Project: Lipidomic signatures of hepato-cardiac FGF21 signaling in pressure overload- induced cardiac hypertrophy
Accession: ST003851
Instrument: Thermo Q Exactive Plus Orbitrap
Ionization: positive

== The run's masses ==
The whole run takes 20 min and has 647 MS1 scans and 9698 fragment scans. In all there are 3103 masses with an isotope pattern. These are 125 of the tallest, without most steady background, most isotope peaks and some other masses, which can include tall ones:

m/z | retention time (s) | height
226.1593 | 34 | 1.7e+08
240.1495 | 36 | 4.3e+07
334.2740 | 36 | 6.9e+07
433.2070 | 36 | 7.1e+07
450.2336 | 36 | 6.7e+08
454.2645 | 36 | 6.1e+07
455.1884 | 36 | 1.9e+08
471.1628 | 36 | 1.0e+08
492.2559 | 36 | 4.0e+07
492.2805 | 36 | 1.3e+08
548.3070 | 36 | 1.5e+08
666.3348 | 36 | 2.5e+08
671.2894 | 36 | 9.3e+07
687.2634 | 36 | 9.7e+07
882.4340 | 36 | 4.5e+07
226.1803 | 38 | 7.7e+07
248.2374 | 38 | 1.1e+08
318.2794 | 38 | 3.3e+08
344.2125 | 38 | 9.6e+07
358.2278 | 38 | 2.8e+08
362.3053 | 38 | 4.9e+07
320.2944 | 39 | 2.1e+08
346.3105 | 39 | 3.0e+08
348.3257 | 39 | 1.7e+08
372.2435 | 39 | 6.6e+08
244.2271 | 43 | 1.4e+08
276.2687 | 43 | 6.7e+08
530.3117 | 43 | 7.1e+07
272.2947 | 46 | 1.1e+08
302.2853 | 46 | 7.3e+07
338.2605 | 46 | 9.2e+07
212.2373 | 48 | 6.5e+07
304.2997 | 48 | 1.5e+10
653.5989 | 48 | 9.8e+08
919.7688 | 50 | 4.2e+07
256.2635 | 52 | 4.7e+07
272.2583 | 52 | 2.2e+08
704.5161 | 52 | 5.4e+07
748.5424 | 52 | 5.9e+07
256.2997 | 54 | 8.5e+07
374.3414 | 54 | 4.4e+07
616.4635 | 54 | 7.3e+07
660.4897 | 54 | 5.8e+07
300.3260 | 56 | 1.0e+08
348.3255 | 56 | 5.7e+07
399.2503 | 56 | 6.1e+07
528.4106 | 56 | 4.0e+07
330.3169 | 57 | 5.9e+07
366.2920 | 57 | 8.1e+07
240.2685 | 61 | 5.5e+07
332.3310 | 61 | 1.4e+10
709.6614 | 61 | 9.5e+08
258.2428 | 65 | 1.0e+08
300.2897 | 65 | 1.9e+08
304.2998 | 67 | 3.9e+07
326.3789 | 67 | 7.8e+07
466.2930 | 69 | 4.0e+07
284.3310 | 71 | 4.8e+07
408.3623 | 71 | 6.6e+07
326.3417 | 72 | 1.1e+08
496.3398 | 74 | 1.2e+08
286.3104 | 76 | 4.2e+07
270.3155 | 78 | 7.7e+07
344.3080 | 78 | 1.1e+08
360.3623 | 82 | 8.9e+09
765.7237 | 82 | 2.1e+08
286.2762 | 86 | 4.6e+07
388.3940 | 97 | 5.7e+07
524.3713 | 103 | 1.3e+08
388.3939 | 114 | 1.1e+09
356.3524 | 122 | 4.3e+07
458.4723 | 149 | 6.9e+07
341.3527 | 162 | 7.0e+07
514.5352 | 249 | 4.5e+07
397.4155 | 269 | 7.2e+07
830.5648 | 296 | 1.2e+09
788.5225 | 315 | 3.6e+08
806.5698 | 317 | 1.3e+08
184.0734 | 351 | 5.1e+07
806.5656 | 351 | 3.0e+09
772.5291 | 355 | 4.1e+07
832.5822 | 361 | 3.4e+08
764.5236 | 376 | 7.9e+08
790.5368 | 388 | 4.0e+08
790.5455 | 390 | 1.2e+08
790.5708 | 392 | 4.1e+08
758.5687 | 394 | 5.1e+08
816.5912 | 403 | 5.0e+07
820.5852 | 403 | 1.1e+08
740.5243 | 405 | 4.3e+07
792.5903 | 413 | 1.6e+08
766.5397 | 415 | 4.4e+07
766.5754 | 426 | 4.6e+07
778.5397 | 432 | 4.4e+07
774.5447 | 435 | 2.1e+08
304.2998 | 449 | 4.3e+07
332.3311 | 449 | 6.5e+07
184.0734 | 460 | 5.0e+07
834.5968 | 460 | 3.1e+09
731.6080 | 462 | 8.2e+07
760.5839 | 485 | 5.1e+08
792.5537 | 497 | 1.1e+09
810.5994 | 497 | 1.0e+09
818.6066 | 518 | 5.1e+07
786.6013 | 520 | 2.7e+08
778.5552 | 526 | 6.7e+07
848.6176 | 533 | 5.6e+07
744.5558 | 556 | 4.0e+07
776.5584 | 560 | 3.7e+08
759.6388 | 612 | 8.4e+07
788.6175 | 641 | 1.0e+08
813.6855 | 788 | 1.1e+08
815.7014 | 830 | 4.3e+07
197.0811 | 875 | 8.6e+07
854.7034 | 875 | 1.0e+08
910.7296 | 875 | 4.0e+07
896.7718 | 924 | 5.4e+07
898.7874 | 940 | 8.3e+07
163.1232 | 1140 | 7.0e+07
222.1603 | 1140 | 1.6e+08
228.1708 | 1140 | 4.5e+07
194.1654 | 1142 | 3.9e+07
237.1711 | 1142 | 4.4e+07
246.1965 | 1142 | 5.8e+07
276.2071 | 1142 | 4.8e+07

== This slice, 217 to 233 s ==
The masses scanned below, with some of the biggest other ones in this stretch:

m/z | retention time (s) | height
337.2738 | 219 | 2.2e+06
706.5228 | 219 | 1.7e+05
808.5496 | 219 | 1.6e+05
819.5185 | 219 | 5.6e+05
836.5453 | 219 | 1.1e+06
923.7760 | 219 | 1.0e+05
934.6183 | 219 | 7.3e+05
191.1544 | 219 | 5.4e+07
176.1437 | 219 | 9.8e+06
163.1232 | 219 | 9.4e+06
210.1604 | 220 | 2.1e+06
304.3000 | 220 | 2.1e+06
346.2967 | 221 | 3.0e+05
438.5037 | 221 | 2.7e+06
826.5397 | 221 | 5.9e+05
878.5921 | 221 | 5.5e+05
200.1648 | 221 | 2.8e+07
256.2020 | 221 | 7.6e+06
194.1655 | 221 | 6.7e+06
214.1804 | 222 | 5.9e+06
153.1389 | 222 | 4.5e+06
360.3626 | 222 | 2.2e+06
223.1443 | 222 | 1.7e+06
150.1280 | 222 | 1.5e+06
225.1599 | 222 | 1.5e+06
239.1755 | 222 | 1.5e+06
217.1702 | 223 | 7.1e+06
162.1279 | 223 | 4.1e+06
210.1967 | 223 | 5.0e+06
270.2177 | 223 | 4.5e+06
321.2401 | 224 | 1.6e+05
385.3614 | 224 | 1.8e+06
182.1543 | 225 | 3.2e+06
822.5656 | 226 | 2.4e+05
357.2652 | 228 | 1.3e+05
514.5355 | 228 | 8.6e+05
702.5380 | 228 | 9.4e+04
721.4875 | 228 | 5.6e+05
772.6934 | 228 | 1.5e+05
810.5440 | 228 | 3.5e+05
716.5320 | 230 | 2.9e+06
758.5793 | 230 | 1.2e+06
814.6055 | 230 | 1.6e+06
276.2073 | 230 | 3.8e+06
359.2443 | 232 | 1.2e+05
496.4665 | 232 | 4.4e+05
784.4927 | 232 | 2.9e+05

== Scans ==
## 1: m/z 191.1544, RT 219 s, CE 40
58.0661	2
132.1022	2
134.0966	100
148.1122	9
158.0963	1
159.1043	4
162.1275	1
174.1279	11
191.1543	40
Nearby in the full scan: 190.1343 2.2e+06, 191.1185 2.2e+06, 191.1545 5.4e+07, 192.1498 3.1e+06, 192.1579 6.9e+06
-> The ion is C12H19N2+. (p = 0.99).
Annotated peaks: 148.1122 C10H14N+ loss of C2H5N; 174.1279 C12H16N+ loss of NH3; 191.1543 C12H19N2+ (precursor)

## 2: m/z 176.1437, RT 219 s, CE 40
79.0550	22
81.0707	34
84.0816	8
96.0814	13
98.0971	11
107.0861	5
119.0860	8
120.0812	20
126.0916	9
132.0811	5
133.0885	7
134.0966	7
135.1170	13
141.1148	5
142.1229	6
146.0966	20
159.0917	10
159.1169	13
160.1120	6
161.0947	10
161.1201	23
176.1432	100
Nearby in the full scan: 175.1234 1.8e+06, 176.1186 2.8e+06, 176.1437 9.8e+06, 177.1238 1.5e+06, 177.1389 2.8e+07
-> The ion is C12H18N+. (p = 0.95).
Annotated peaks: 79.0550 C6H7+ loss of C6H11N; 81.0707 C6H9+ loss of C6H9N; 84.0816 C5H10N+ loss of C7H8; 96.0814 C6H10N+ loss of C6H8; 98.0971 C6H12N+ loss of C6H6; 107.0861 C8H11+ loss of C4H7N; 119.0860 C9H11+ loss of C3H7N; 120.0812 C8H10N+ loss of C4H8; 132.0811 C9H10N+ loss of C3H8; 135.1170 C10H15+ loss of C2H3N; 146.0966 C10H12N+ loss of C2H6; 159.1169 C12H15+ loss of NH3; 160.1120 C11H14N+ loss of CH4; 161.1201 C11H15N+•; 176.1432 C12H18N+ (precursor)

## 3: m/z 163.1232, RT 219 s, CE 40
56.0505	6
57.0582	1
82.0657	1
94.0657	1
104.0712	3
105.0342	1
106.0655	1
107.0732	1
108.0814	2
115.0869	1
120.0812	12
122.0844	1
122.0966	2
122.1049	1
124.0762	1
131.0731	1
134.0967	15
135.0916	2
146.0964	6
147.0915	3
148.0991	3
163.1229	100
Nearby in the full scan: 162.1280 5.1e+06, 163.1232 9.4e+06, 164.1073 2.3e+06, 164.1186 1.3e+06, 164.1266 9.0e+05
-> The ion is C10H15N2+. (p = 1.00).
Annotated peaks: 56.0505 C3H6N+ loss of C7H9N; 82.0657 C5H8N+ loss of C5H7N; 94.0657 C6H8N+ loss of C4H7N; 106.0655 C7H8N+ loss of C3H7N; 108.0814 C7H10N+ loss of C3H5N; 120.0812 C8H10N+ loss of C2H5N; 146.0964 C10H12N+ loss of NH3; 147.0915 C9H11N2+ loss of CH4; 163.1229 C10H15N2+ (precursor)

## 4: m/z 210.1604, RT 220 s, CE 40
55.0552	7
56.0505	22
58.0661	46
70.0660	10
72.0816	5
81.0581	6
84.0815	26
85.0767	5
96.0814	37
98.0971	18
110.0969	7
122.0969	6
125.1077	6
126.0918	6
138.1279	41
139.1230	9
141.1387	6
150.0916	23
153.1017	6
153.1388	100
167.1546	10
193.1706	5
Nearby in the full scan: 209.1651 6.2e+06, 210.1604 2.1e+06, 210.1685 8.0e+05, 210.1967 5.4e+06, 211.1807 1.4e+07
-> The ion is C11H20N3O+. Another ion of the same compound would help confirm this. (p = 0.97).
Annotated peaks: 55.0552 C4H7+ loss of C7H13N3O; 56.0505 C3H6N+ loss of C8H14N2O; 58.0661 C3H8N+ loss of C8H12N2O; 70.0660 C4H8N+ loss of C7H12N2O; 72.0816 C4H10N+ loss of C7H10N2O; 84.0815 C5H10N+ loss of C6H10N2O; 85.0767 C4H9N2+ loss of C7H11NO; 96.0814 C6H10N+ loss of C5H10N2O; 98.0971 C6H12N+ loss of C5H8N2O; 110.0969 C7H12N+ loss of C4H8N2O; 125.1077 C7H13N2+ loss of C4H7NO; 126.0918 C7H12NO+ loss of C4H8N2; 138.1279 C9H16N+ loss of C2H4N2O; 139.1230 C8H15N2+ loss of C3H5NO; 141.1387 C8H17N2+ loss of C3H3NO; 150.0916 C9H12NO+ loss of C2H8N2; 153.1388 C9H17N2+ loss of C2H3NO; 167.1546 C10H19N2+ loss of HNCO

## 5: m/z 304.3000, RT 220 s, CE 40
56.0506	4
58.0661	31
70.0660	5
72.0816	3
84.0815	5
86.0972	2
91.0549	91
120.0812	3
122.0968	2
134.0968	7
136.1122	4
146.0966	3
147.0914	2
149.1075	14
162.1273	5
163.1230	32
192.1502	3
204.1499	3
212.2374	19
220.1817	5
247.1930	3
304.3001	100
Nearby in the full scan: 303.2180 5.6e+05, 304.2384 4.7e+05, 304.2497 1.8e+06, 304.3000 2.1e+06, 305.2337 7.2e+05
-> [M]+ of C21H38N; a weak lead is Benzododecinium, CCCCCCCCCCCC[N+](C)(C)Cc1ccccc1 or something close to it. (p = 0.58) Class: Benzene and substituted derivatives. The spectrum may be mixed.
Annotated peaks: 56.0506 C3H6N+; 58.0661 C3H8N+; 70.0660 C4H8N+; 84.0815 C5H10N+; 91.0549 C7H7+; 136.1122 C9H14N+ loss of C12H24; 212.2374 C14H30N+ loss of C7H8; 304.3001 C21H38N+ (precursor)

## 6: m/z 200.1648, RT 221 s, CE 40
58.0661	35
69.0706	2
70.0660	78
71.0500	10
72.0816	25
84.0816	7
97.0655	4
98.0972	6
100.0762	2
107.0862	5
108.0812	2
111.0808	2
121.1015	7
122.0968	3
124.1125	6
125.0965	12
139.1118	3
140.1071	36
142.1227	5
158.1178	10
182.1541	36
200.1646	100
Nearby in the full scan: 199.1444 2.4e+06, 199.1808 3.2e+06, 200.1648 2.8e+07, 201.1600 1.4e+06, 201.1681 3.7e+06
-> The ion is C11H22NO2+. (p = 0.93).
Annotated peaks: 58.0661 C3H8N+ loss of C8H14O2; 70.0660 C4H8N+ loss of C7H14O2; 71.0500 C4H7O+ loss of C7H15NO; 72.0816 C4H10N+ loss of C7H12O2; 84.0816 C5H10N+ loss of C6H12O2; 97.0655 C6H9O+ loss of C5H13NO; 98.0972 C6H12N+ loss of C5H10O2; 107.0862 C8H11+; 121.1015 C9H13+; 124.1125 C8H14N+ loss of C3H8O2; 125.0965 C8H13O+ loss of C3H9NO; 140.1071 C8H14NO+ loss of C3H8O; 142.1227 C8H16NO+ loss of C3H6O; 158.1178 C8H16NO2+ loss of C3H6; 182.1541 C11H20NO+ loss of H2O; 200.1646 C11H22NO2+ (precursor)

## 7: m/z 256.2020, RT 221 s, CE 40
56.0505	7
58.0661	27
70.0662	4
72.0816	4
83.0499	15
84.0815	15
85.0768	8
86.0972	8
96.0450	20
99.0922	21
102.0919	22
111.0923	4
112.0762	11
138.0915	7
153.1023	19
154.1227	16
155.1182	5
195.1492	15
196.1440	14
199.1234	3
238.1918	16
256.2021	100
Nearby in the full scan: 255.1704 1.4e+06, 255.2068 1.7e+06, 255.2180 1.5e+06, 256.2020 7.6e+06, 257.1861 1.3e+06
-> Level 4: C13H25N3O2 | [M+H]+.
Annotated peaks: 56.0505 C3H6N+; 58.0661 C3H8N+ loss of C10H18N2O2; 70.0662 C4H8N+ loss of C9H18N2O2; 72.0816 C4H10N+ loss of C9H16N2O2; 83.0499 C5H7O+ loss of C8H19N3O; 84.0815 C5H10N+ loss of C8H16N2O2; 85.0768 C4H9N2+ loss of C9H17NO2; 86.0972 C5H12N+ loss of C8H14N2O2; 96.0450 C5H6NO+ loss of C8H20N2O; 99.0922 C5H11N2+ loss of C8H15NO2; 102.0919 C5H12NO+ loss of C8H14N2O; 111.0923 C6H11N2+ loss of C7H15NO2; 112.0762 C6H10NO+ loss of C7H16N2O; 138.0915 C8H12NO+ loss of C5H14N2O; 153.1023 C8H13N2O+ loss of C5H13NO; 154.1227 C9H16NO+ loss of C4H10N2O; 155.1182 C8H15N2O+ loss of C5H11NO; 195.1492 C11H19N2O+ loss of C2H7NO; 238.1918 C13H24N3O+ loss of H2O; 256.2021 C13H26N3O2+ (precursor)

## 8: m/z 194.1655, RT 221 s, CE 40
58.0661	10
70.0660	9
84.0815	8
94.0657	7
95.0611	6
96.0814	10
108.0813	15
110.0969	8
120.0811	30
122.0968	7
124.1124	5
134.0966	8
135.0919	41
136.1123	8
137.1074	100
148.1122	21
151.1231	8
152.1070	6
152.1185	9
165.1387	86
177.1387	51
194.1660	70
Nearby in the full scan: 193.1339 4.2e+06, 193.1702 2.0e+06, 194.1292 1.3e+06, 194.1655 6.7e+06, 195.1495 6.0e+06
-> The ion is C11H20N3+. (p = 0.99).
Annotated peaks: 58.0661 C3H8N+ loss of C8H12N2; 70.0660 C4H8N+ loss of C7H12N2; 84.0815 C5H10N+ loss of C6H10N2; 94.0657 C6H8N+ loss of C5H12N2; 95.0611 C5H7N2+ loss of C6H13N; 96.0814 C6H10N+ loss of C5H10N2; 108.0813 C7H10N+ loss of C4H10N2; 110.0969 C7H12N+ loss of C4H8N2; 120.0811 C8H10N+ loss of C3H10N2; 124.1124 C8H14N+ loss of C3H6N2; 136.1123 C9H14N+ loss of C2H6N2; 137.1074 C8H13N2+ loss of C3H7N; 148.1122 C10H14N+ loss of CH6N2; 151.1231 C9H15N2+ loss of C2H5N; 152.1185 C8H14N3+ loss of C3H6; 165.1387 C10H17N2+ loss of CH3N; 177.1387 C11H17N2+ loss of NH3; 194.1660 C11H20N3+ (precursor)

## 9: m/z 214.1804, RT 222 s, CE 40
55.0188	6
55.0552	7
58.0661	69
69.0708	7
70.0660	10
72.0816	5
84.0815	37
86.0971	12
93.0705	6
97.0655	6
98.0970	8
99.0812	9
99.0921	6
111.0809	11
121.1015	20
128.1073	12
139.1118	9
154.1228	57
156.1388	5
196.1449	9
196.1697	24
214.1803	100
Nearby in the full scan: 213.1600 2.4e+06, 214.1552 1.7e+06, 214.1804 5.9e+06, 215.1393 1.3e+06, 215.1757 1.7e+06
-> The ion is C12H24NO2+. (p = 0.99).
Annotated peaks: 55.0188 C3H3O+ loss of C9H21NO; 55.0552 C4H7+ loss of C8H17NO2; 58.0661 C3H8N+ loss of C9H16O2; 69.0708 C5H9+ loss of C7H15NO2; 70.0660 C4H8N+ loss of C8H16O2; 72.0816 C4H10N+ loss of C8H14O2; 84.0815 C5H10N+ loss of C7H14O2; 86.0971 C5H12N+ loss of C7H12O2; 93.0705 C7H9+; 97.0655 C6H9O+ loss of C6H15NO; 98.0970 C6H12N+ loss of C6H12O2; 99.0812 C6H11O+ loss of C6H13NO; 111.0809 C7H11O+ loss of C5H13NO; 121.1015 C9H13+; 128.1073 C7H14NO+ loss of C5H10O; 139.1118 C9H15O+ loss of C3H9NO; 154.1228 C9H16NO+ loss of C3H8O; 156.1388 C9H18NO+ loss of C3H6O; 196.1697 C12H22NO+ loss of H2O; 214.1803 C12H24NO2+ (precursor)

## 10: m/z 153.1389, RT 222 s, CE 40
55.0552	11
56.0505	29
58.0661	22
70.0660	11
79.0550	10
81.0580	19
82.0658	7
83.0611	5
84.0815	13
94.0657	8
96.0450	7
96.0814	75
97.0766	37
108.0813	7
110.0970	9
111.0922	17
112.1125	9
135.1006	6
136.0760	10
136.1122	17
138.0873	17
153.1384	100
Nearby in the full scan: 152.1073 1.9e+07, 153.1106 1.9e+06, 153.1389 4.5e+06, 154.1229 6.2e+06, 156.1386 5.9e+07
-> The ion is C9H17N2+. (p = 1.00).
Annotated peaks: 55.0552 C4H7+ loss of C5H10N2; 56.0505 C3H6N+ loss of C6H11N; 58.0661 C3H8N+ loss of C6H9N; 70.0660 C4H8N+ loss of C5H9N; 79.0550 C6H7+ loss of C3H10N2; 82.0658 C5H8N+ loss of C4H9N; 84.0815 C5H10N+ loss of C4H7N; 94.0657 C6H8N+ loss of C3H9N; 96.0814 C6H10N+ loss of C3H7N; 97.0766 C5H9N2+ loss of C4H8; 108.0813 C7H10N+ loss of C2H7N; 110.0970 C7H12N+ loss of C2H5N; 111.0922 C6H11N2+ loss of C3H6; 112.1125 C7H14N+ loss of C2H3N; 136.1122 C9H14N+ loss of NH3; 153.1384 C9H17N2+ (precursor)

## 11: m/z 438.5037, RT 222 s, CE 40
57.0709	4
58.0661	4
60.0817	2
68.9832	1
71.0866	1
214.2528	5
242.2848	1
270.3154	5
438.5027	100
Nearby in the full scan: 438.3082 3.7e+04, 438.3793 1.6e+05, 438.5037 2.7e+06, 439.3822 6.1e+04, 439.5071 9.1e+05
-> Fragments with one fitting formula: 71.0866 C5H11+, 60.0817 C3H10N+, 58.0661 C3H8N+, 57.0709 C4H9+. No formula scored well. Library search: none.

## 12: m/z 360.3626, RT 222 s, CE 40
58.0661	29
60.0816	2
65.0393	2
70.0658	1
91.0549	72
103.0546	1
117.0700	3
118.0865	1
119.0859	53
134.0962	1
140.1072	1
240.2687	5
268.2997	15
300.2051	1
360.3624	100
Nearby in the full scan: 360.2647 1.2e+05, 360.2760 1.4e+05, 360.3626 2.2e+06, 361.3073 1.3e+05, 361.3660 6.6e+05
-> Ion C25H46N+, likely [M]+ of C25H46N; structure open. (p = 0.97). Class: Benzene and substituted derivatives.
Annotated peaks: 58.0661 C3H8N+; 91.0549 C7H7+; 117.0700 C9H9+; 119.0859 C9H11+; 240.2687 C16H34N+ loss of C9H12; 360.3624 C25H46N+ (precursor)
Possible structures for C25H46N [M]+ (probability): 49% (4-ethylphenyl)methyl-dimethyl-tetradecylazanium, CCCCCCCCCCCCCC[N+](C)(C)Cc1ccc(CC)cc1; 13% Cetalkonium, CCCCCCCCCCCCCCCC[N+](C)(C)Cc1ccccc1; 38% something else

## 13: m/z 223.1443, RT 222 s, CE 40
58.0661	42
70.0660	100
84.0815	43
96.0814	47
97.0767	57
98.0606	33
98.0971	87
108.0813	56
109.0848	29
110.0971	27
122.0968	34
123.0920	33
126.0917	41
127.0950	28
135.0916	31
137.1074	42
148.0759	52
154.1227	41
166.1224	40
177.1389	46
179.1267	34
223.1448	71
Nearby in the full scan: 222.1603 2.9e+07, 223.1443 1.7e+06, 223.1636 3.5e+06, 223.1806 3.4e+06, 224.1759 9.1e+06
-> The ion is C12H19N2O2+. Another ion of the same compound would help confirm this. (p = 0.97).
Annotated peaks: 58.0661 C3H8N+ loss of C9H11NO2; 70.0660 C4H8N+ loss of C8H11NO2; 84.0815 C5H10N+ loss of C7H9NO2; 96.0814 C6H10N+ loss of C6H9NO2; 97.0767 C5H9N2+ loss of C7H10O2; 98.0606 C5H8NO+ loss of C7H11NO; 98.0971 C6H12N+ loss of C6H7NO2; 108.0813 C7H10N+ loss of C5H9NO2; 110.0971 C7H12N+ loss of C5H7NO2; 123.0920 C7H11N2+ loss of C5H8O2; 126.0917 C7H12NO+ loss of C5H7NO; 137.1074 C8H13N2+ loss of C4H6O2; 148.0759 C9H10NO+ loss of C3H9NO; 154.1227 C9H16NO+ loss of C3H3NO; 177.1389 C11H17N2+ loss of CH2O2; 223.1448 C12H19N2O2+ (precursor)

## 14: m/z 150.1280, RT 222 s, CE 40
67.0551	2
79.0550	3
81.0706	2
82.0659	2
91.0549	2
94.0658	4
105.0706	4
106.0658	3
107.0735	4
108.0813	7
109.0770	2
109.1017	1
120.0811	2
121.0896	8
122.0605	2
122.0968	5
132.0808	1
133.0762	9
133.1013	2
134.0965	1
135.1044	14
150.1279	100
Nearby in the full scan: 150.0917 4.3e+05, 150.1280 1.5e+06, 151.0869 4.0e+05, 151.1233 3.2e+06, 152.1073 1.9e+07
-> The ion is C10H16N+. (p = 1.00).
Annotated peaks: 67.0551 C5H7+ loss of C5H9N; 79.0550 C6H7+ loss of C4H9N; 81.0706 C6H9+ loss of C4H7N; 82.0659 C5H8N+ loss of C5H8; 91.0549 C7H7+ loss of C3H9N; 94.0658 C6H8N+ loss of C4H8; 105.0706 C8H9+ loss of C2H7N; 106.0658 C7H8N+ loss of C3H8; 107.0735 C7H9N+•; 108.0813 C7H10N+ loss of C3H6; 109.1017 C8H13+ loss of C2H3N; 120.0811 C8H10N+ loss of C2H6; 121.0896 C8H11N+•; 133.1013 C10H13+ loss of NH3; 150.1279 C10H16N+ (precursor)

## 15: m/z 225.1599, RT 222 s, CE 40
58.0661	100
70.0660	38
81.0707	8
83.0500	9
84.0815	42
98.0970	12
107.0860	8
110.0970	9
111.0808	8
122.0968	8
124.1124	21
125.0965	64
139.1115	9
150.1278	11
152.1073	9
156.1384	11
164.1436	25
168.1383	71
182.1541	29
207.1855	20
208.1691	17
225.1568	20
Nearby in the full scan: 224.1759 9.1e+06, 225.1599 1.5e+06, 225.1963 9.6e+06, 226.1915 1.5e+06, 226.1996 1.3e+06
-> The ion is C12H21N2O2+. Another ion of the same compound would help confirm this. (p = 0.94).
Annotated peaks: 58.0661 C3H8N+ loss of C9H13NO2; 70.0660 C4H8N+ loss of C8H13NO2; 81.0707 C6H9+ loss of C6H12N2O2; 83.0500 C5H7O+ loss of C7H14N2O; 84.0815 C5H10N+ loss of C7H11NO2; 98.0970 C6H12N+ loss of C6H9NO2; 107.0860 C8H11+ loss of C4H10N2O2; 110.0970 C7H12N+ loss of C5H9NO2; 111.0808 C7H11O+ loss of C5H10N2O; 124.1124 C8H14N+ loss of C4H7NO2; 125.0965 C8H13O+ loss of C4H8N2O; 150.1278 C10H16N+ loss of C2H5NO2; 152.1073 C9H14NO+ loss of C3H7NO; 156.1384 C9H18NO+ loss of C3H3NO; 164.1436 C11H18N+ loss of CH3NO2; 168.1383 C10H18NO+ loss of C2H3NO; 182.1541 C11H20NO+ loss of HNCO

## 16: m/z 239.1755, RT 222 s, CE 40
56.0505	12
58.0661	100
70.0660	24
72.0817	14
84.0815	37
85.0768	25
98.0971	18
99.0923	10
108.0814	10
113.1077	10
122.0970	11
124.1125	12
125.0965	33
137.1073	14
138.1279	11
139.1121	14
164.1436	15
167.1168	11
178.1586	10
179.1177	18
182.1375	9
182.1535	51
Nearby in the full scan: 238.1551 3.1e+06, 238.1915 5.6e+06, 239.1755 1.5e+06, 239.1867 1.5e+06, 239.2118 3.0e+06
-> The ion is C13H23N2O2+. Another ion of the same compound would help confirm this. (p = 0.90).
Annotated peaks: 56.0505 C3H6N+ loss of C10H17NO2; 58.0661 C3H8N+ loss of C10H15NO2; 70.0660 C4H8N+ loss of C9H15NO2; 72.0817 C4H10N+ loss of C9H13NO2; 84.0815 C5H10N+ loss of C8H13NO2; 85.0768 C4H9N2+ loss of C9H14O2; 98.0971 C6H12N+ loss of C7H11NO2; 99.0923 C5H11N2+ loss of C8H12O2; 108.0814 C7H10N+ loss of C6H13NO2; 113.1077 C6H13N2+ loss of C7H10O2; 124.1125 C8H14N+ loss of C5H9NO2; 125.0965 C8H13O+ loss of C5H10N2O; 137.1073 C8H13N2+ loss of C5H10O2; 138.1279 C9H16N+ loss of C4H7NO2; 139.1121 C9H15O+ loss of C4H8N2O; 164.1436 C11H18N+ loss of C2H5NO2

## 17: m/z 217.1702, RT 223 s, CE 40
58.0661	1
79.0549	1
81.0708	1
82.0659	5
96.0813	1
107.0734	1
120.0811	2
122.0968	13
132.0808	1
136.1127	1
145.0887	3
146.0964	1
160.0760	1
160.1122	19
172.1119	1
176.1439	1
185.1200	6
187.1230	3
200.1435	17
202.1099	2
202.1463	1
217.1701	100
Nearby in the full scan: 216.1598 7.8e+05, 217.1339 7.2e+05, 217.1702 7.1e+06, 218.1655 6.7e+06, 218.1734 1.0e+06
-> Ion C14H21N2+, likely [M+H]+ of C14H20N2; structure open. (p = 0.86).
Annotated peaks: 58.0661 C3H8N+ loss of C11H13N; 79.0549 C6H7+ loss of C8H14N2; 81.0708 C6H9+ loss of C8H12N2; 82.0659 C5H8N+ loss of C9H13N; 96.0813 C6H10N+ loss of C8H11N; 120.0811 C8H10N+ loss of C6H11N; 132.0808 C9H10N+ loss of C5H11N; 136.1127 C9H14N+ loss of C5H7N; 145.0887 C10H11N+•; 146.0964 C10H12N+ loss of C4H9N; 160.1122 C11H14N+ loss of C3H7N; 176.1439 C12H18N+ loss of C2H3N; 185.1200 C13H15N+•; 187.1230 C12H15N2+ loss of C2H6; 200.1435 C14H18N+ loss of NH3; 217.1701 C14H21N2+ (precursor)

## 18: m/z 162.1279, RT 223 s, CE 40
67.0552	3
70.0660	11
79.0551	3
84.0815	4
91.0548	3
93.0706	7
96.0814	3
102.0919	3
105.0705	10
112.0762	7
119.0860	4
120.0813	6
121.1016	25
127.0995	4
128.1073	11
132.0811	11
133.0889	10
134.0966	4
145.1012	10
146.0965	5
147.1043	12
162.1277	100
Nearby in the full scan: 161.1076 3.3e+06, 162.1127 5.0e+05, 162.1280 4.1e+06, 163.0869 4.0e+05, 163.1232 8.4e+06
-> The ion is C11H16N+. (p = 0.92).
Annotated peaks: 67.0552 C5H7+ loss of C6H9N; 70.0660 C4H8N+ loss of C7H8; 79.0551 C6H7+ loss of C5H9N; 84.0815 C5H10N+ loss of C6H6; 91.0548 C7H7+ loss of C4H9N; 93.0706 C7H9+ loss of C4H7N; 96.0814 C6H10N+ loss of C5H6; 105.0705 C8H9+ loss of C3H7N; 119.0860 C9H11+ loss of C2H5N; 120.0813 C8H10N+ loss of C3H6; 121.1016 C9H13+ loss of C2H3N; 132.0811 C9H10N+ loss of C2H6; 145.1012 C11H13+ loss of NH3; 146.0965 C10H12N+ loss of CH4; 147.1043 C10H13N+•; 162.1277 C11H16N+ (precursor)

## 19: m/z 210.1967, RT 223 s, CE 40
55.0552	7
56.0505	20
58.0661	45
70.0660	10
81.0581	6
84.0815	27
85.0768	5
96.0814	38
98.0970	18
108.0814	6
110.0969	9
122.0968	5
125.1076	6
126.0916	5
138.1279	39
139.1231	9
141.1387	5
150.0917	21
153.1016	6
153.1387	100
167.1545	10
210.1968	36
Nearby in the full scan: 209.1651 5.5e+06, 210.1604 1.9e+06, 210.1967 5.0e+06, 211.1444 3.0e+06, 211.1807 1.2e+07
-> The ion is C12H24N3+. (p = 0.91).
Annotated peaks: 55.0552 C4H7+ loss of C8H17N3; 56.0505 C3H6N+ loss of C9H18N2; 58.0661 C3H8N+ loss of C9H16N2; 70.0660 C4H8N+ loss of C8H16N2; 84.0815 C5H10N+ loss of C7H14N2; 85.0768 C4H9N2+ loss of C8H15N; 96.0814 C6H10N+ loss of C6H14N2; 98.0970 C6H12N+ loss of C6H12N2; 108.0814 C7H10N+ loss of C5H14N2; 110.0969 C7H12N+ loss of C5H12N2; 125.1076 C7H13N2+ loss of C5H11N; 138.1279 C9H16N+ loss of C3H8N2; 139.1231 C8H15N2+ loss of C4H9N; 141.1387 C8H17N2+ loss of C4H7N; 153.1387 C9H17N2+ loss of C3H7N; 167.1545 C10H19N2+ loss of C2H5N; 210.1968 C12H24N3+ (precursor)

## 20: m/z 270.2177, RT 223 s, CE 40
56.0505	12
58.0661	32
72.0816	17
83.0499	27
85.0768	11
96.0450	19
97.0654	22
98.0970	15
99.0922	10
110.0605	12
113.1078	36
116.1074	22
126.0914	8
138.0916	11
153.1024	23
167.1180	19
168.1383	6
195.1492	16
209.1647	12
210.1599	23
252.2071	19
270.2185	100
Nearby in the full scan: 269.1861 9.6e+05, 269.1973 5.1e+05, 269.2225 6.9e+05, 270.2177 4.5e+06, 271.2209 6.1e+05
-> Best formula C14H27N3O2 as [M+H]+; not identified further.
Annotated peaks: 56.0505 C3H6N+; 58.0661 C3H8N+; 72.0816 C4H10N+ loss of C10H18N2O2; 83.0499 C5H7O+ loss of C9H21N3O; 85.0768 C4H9N2+ loss of C10H19NO2; 96.0450 C5H6NO+ loss of C9H22N2O; 97.0654 C6H9O+ loss of C8H19N3O; 98.0970 C6H12N+ loss of C8H16N2O2; 99.0922 C5H11N2+ loss of C9H17NO2; 110.0605 C6H8NO+ loss of C8H20N2O; 113.1078 C6H13N2+ loss of C8H15NO2; 116.1074 C6H14NO+ loss of C8H14N2O; 126.0914 C7H12NO+ loss of C7H16N2O; 138.0916 C8H12NO+ loss of C6H16N2O; 153.1024 C8H13N2O+ loss of C6H15NO; 167.1180 C9H15N2O+ loss of C5H13NO; 168.1383 C10H18NO+ loss of C4H10N2O; 195.1492 C11H19N2O+ loss of C3H9NO; 252.2071 C14H26N3O+ loss of H2O; 270.2185 C14H28N3O2+ (precursor)

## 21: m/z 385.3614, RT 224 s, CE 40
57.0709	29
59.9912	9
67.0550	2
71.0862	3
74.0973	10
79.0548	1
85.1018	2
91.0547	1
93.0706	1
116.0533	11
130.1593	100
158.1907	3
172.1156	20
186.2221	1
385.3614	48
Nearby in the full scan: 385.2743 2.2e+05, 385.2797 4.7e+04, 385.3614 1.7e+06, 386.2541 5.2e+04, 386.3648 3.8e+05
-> Ion C23H49N2S+, likely [M+H]+ of C23H48N2S; structure open. (p = 0.97). Class: Thioureas.
Annotated peaks: 57.0709 C4H9+; 59.9912 CH2NS+; 74.0973 C4H12N+; 116.0533 C5H10NS+; 130.1593 C8H20N+; 172.1156 C9H18NS+; 385.3614 C23H49N2S+ (precursor)
Possible structures for C23H48N2S [M+H]+ (probability): 22% CCCCCCCCCCCCCCNC(=S)N(CCCC)CCCC (in silico); 78% something else

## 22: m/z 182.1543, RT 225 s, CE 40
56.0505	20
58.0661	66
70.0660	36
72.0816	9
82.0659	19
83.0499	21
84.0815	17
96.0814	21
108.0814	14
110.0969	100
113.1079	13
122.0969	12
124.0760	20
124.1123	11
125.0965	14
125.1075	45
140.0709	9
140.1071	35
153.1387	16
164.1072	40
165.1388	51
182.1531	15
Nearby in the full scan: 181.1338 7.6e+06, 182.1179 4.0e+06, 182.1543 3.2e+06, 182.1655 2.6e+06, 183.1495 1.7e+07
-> The ion is C11H20NO+. (p = 0.91).
Annotated peaks: 56.0505 C3H6N+ loss of C8H14O; 58.0661 C3H8N+ loss of C8H12O; 70.0660 C4H8N+ loss of C7H12O; 72.0816 C4H10N+ loss of C7H10O; 82.0659 C5H8N+ loss of C6H12O; 83.0499 C5H7O+ loss of C6H13N; 84.0815 C5H10N+ loss of C6H10O; 96.0814 C6H10N+ loss of C5H10O; 108.0814 C7H10N+ loss of C4H10O; 110.0969 C7H12N+ loss of C4H8O; 124.0760 C7H10NO+ loss of C4H10; 124.1123 C8H14N+ loss of C3H6O; 125.0965 C8H13O+ loss of C3H7N; 140.1071 C8H14NO+ loss of C3H6; 182.1531 C11H20NO+ (precursor)

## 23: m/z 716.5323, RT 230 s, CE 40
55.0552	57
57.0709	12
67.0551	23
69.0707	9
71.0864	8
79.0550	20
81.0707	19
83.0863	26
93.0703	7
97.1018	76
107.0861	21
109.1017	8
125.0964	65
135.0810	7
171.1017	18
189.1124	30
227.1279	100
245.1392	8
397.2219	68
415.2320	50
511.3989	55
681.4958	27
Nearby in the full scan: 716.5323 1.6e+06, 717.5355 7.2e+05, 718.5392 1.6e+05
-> Best ion formula, uncertain: C39H74NO10+.
Annotated peaks: 55.0552 C4H7+; 57.0709 C4H9+; 67.0551 C5H7+; 69.0707 C5H9+; 71.0864 C5H11+; 79.0550 C6H7+; 81.0707 C6H9+; 83.0863 C6H11+; 93.0703 C7H9+; 97.1018 C7H13+; 107.0861 C8H11+; 109.1017 C8H13+; 125.0964 C8H13O+; 171.1017 C9H15O3+; 189.1124 C9H17O4+; 227.1279 C12H19O4+; 245.1392 C12H21O5+; 681.4958 C39H69O9+ loss of H2O + NH3

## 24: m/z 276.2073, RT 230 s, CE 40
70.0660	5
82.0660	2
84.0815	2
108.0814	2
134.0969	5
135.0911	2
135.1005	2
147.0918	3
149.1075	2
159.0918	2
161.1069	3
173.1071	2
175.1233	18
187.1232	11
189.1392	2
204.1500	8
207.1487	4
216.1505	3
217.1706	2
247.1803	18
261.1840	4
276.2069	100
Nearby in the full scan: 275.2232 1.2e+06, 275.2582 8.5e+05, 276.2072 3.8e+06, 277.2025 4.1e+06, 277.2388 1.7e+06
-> Fragments with one fitting formula: 159.0918 C10H11N2+, 149.1075 C9H13N2+, 147.0918 C9H11N2+, 108.0814 C7H10N+, 84.0815 C5H10N+, 82.0660 C5H8N+, 70.0660 C4H8N+. No formula scored well. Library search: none.

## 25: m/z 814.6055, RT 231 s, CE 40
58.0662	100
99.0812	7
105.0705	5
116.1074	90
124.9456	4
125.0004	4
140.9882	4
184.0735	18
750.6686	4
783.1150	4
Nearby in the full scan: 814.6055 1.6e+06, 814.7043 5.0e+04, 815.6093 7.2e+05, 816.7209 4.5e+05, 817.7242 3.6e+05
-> Fragments with one fitting formula: 105.0705 C8H9+, 99.0812 C6H11O+, 58.0662 C3H8N+. No formula scored well. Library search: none.

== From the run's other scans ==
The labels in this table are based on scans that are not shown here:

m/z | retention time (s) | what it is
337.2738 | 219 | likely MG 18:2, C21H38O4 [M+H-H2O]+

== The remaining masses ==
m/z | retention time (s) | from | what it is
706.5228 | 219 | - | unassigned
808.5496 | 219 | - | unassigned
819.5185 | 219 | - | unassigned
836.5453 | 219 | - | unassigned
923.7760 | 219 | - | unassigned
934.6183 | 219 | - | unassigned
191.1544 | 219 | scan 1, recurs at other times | C12H19N2+ (perhaps background, or a peak's tail)
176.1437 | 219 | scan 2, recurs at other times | C12H18N+ (perhaps background, or a peak's tail)
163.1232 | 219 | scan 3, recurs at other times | C10H15N2+ (perhaps background, or a peak's tail)
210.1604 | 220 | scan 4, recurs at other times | probably C11H20N3O+ (perhaps background, or a peak's tail)
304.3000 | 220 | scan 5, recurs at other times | tentatively Benzododecinium or an isomer, C21H38N [M]+ (the spectrum may be mixed), usually a lab contaminant (perhaps background, or a peak's tail)
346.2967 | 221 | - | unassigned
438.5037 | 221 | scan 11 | unassigned
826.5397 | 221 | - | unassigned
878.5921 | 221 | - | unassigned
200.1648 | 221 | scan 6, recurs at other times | C11H22NO2+ (perhaps background, or a peak's tail)
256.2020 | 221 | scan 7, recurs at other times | probably C13H25N3O2 [M+H]+ (perhaps background, or a peak's tail)
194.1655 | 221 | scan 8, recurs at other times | C11H20N3+ (perhaps background, or a peak's tail)
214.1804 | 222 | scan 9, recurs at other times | C12H24NO2+ (perhaps background, or a peak's tail)
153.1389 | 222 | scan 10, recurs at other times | C9H17N2+ (perhaps background, or a peak's tail)
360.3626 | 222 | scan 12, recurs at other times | probably C25H46N [M]+ (perhaps background, or a peak's tail)
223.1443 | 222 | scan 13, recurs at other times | probably C12H19N2O2+ (perhaps background, or a peak's tail)
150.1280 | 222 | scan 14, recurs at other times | C10H16N+ (perhaps background, or a peak's tail)
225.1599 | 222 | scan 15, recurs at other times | probably C12H21N2O2+ (perhaps background, or a peak's tail)
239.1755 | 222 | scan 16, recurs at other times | probably C13H23N2O2+ (perhaps background, or a peak's tail)
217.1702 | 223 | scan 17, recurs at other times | probably C14H20N2 [M+H]+ (perhaps background, or a peak's tail)
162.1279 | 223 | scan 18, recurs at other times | C11H16N+ (perhaps background, or a peak's tail)
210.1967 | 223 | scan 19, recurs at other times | C12H24N3+ (perhaps background, or a peak's tail)
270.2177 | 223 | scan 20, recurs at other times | probably C14H27N3O2 [M+H]+ (perhaps background, or a peak's tail)
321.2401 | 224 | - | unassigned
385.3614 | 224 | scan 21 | probably C23H48N2S [M+H]+
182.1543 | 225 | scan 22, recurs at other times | C11H20NO+ (perhaps background, or a peak's tail)
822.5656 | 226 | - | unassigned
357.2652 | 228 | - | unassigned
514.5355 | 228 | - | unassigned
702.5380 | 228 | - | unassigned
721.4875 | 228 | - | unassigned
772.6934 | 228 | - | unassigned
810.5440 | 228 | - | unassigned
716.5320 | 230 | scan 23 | tentatively C39H74NO10+
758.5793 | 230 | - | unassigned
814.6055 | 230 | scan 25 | unassigned
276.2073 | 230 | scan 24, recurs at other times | unassigned (perhaps background, or a peak's tail)
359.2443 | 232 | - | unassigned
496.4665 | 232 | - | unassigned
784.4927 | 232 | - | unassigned